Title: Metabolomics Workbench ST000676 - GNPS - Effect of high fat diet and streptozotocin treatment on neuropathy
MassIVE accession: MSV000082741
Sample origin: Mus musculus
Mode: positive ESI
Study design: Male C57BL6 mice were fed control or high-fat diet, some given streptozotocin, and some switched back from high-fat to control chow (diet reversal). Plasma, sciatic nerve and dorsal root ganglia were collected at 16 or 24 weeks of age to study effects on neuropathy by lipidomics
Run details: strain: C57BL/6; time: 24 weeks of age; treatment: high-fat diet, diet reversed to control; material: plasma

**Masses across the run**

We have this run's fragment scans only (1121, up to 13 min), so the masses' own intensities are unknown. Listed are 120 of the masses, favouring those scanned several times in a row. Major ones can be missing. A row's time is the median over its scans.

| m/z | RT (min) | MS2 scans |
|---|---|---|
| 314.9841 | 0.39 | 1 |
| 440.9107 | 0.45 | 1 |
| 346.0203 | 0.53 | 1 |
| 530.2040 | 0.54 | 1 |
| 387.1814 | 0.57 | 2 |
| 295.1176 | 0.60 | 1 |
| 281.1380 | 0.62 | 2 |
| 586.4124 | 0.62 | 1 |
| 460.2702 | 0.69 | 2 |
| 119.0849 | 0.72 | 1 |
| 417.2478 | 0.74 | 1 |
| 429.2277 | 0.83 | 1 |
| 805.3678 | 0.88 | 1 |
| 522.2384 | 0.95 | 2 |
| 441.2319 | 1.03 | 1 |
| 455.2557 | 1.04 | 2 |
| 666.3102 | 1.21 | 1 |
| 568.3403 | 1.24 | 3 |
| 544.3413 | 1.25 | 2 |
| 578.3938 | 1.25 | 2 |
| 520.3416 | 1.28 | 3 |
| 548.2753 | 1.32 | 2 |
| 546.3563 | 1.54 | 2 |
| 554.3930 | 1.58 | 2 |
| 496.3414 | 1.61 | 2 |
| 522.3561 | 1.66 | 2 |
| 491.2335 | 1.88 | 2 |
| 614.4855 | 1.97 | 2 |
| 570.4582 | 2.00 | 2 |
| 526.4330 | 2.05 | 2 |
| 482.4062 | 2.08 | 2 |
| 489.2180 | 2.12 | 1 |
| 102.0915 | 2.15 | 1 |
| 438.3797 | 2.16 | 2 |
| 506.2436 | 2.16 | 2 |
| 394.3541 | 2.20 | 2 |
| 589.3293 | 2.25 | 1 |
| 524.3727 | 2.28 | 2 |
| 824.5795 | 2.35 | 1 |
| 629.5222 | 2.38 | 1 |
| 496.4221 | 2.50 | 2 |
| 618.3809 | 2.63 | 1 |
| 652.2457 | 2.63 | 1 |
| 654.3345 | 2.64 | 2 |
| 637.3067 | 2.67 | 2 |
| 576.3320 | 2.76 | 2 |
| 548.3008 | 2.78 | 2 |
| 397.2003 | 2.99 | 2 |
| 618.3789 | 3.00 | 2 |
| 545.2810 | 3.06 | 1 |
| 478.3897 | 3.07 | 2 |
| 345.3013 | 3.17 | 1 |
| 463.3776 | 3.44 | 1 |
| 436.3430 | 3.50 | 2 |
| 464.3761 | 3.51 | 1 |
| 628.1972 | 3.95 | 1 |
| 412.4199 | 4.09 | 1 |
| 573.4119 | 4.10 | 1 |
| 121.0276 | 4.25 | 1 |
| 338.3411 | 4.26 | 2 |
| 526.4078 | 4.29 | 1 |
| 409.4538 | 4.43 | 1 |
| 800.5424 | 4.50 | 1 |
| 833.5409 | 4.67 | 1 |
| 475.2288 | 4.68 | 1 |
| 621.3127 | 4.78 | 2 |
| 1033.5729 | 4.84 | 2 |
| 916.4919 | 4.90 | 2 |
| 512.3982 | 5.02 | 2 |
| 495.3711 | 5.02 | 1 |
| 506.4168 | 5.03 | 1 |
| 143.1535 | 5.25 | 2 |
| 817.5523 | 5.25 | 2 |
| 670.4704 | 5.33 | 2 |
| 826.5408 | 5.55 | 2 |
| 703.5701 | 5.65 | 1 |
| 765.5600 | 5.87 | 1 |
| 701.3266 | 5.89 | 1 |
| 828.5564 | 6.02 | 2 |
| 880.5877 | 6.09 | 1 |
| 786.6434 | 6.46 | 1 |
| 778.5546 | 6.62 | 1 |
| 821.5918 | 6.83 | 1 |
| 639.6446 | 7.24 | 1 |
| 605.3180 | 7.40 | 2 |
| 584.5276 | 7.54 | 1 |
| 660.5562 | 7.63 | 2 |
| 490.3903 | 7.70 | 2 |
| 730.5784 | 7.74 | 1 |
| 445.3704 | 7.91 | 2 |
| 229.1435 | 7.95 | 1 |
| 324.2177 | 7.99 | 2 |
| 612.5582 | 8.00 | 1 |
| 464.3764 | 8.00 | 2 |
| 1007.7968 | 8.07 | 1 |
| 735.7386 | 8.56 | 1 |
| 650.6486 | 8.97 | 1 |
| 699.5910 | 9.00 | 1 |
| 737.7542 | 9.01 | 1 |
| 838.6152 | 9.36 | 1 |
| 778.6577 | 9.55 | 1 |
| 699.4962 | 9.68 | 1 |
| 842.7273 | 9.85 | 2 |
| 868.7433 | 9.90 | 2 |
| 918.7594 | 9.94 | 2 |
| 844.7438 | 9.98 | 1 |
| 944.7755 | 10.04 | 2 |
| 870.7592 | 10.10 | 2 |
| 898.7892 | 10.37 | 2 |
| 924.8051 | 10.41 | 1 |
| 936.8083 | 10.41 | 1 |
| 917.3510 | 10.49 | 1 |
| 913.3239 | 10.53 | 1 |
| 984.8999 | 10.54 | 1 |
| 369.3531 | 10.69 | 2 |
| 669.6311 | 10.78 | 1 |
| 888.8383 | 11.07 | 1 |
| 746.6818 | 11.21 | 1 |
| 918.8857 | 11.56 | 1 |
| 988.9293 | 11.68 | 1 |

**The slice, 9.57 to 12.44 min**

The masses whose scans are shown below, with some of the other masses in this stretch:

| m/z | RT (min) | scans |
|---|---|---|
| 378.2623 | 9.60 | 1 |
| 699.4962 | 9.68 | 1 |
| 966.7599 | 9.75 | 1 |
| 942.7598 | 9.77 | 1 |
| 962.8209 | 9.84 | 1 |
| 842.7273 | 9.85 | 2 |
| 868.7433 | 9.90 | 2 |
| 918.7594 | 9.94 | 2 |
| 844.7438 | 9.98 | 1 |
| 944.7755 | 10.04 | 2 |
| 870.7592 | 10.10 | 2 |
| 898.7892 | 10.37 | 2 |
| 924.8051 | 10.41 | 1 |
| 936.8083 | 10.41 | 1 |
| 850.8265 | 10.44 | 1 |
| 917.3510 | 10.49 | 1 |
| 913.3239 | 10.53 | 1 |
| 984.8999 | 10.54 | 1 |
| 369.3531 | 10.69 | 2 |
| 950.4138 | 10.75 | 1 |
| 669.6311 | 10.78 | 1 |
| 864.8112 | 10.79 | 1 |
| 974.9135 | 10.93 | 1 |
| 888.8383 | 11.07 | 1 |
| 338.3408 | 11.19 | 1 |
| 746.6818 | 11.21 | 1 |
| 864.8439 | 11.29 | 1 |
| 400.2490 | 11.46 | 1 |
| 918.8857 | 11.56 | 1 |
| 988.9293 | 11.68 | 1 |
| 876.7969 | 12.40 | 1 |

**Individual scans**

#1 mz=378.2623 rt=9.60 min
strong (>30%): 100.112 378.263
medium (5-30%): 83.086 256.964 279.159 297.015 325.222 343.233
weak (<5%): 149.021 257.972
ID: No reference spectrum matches. No formula scored well. Low-mass fragments fit 100.112 C6H14N+, 83.086 C6H11+.

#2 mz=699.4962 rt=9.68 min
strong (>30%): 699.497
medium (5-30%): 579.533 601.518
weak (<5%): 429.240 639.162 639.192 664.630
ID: Likely formula C37H73O8P ([M+Na]+, ion C37H73NaO8P+). Class: Glycerophospholipids.
Annotated peaks: 699.497 C37H73NaO8P+ (precursor); 601.518 C37H70NaO4+ (loss of H3PO4); 579.533 C35H72NaO4+

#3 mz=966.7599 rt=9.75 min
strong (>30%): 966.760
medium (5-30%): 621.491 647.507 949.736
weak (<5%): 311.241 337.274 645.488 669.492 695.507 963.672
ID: The ion is C63H100NO6+. Class: Glycerolipids.
Annotated peaks: 966.760 C63H100NO6+ (precursor); 695.507 C47H67O4+; 669.492 C41H67NO6+•; 645.488 C43H65O4+; 337.274 C21H37O3+

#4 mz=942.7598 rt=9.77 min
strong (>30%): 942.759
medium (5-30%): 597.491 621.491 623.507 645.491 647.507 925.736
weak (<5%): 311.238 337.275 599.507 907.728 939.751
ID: The ion is C61H100NO6+. Class: Glycerolipids.
Annotated peaks: 942.759 C61H100NO6+ (precursor); 647.507 C43H67O4+; 645.491 C43H65O4+; 337.275 C21H37O3+; 311.238 C22H31O+

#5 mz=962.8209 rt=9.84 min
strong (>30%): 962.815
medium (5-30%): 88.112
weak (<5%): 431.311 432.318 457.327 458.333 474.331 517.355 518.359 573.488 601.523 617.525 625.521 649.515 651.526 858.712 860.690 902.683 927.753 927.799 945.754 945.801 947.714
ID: Best ion formula, uncertain: C62H108NO6+.
Annotated peaks: 962.815 C62H108NO6+ (precursor); 927.799 C62H105NO4+•; 858.712 C57H94O5+•; 649.515 C43H69O4+; 625.521 C41H69O4+; 617.525 C43H69O2+; 573.488 C37H65O4+; 457.327 C29H45O4+

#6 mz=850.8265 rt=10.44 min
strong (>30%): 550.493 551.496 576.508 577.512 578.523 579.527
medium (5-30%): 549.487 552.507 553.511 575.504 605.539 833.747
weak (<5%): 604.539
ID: Best ion formula, uncertain: C54H108NO5+. The call may need more than this one scan.

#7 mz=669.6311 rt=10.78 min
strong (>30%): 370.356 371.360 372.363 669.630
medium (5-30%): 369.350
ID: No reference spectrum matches. Tentative formulas, best first: C44H81N2O2+, score 0.71. Assuming C44H81N2O2+: peaks explained: 371.360 C22H47N2O2+, 369.350 C27H45+.

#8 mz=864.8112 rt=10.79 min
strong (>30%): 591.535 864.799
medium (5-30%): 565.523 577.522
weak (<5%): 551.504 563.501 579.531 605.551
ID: Likely formula C54H102O6 ([M+NH4]+, ion C54H106NO6+). Class: Glycerolipids.
Annotated peaks: 864.799 C54H106NO6+ (precursor); 605.551 C39H73O4+; 591.535 C38H71O4+; 579.531 C37H71O4+; 577.522 C37H69O4+; 563.501 C36H67O4+; 551.504 C35H67O4+

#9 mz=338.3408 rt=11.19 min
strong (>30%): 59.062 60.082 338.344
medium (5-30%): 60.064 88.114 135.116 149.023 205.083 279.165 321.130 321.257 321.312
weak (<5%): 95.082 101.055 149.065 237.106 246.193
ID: Best ion formula, uncertain: C22H44NO+. A better scan would help confirm this.

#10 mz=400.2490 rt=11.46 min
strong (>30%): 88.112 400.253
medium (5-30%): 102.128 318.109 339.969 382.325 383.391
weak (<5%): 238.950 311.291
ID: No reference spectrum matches. No formula scored well. Low-mass fragments fit 102.128 C6H16N+, 88.112 C5H14N+.

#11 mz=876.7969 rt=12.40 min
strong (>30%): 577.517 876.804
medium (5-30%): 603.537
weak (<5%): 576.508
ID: Best ion formula, uncertain: C55H104NO6+.

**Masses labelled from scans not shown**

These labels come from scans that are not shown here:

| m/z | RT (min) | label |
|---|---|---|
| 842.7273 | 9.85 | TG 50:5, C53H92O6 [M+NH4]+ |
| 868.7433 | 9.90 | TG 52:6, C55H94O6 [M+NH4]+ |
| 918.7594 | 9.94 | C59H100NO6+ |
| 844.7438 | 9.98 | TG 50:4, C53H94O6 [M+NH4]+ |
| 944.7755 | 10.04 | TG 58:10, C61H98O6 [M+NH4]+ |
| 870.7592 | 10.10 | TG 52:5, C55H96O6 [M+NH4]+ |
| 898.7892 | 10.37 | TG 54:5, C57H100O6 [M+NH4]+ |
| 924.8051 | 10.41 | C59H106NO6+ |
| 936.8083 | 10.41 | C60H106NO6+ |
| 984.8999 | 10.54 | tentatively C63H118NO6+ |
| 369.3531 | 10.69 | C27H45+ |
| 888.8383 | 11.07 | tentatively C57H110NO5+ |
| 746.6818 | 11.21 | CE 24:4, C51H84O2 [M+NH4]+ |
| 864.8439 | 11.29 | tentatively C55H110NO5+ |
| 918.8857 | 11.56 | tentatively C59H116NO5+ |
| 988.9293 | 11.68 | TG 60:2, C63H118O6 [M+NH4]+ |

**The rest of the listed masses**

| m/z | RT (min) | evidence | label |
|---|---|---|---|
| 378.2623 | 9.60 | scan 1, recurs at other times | unknown (perhaps background, or a peak's tail) |
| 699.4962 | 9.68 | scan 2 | probably C37H73O8P [M+Na]+ |
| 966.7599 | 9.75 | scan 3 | C63H100NO6+ |
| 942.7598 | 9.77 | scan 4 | C61H100NO6+ |
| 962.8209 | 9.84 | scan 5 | tentatively C62H108NO6+ |
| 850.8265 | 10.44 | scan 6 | tentatively C54H108NO5+ |
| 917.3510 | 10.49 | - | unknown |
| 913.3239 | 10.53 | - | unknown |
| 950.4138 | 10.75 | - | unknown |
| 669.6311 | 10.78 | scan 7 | unknown |
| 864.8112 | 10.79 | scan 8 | probably C54H102O6 [M+NH4]+ |
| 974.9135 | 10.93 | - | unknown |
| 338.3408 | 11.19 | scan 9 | tentatively C22H44NO+ |
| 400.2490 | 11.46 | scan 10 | unknown |
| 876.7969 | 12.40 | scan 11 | perhaps an isotope peak of C55H104NO6+ |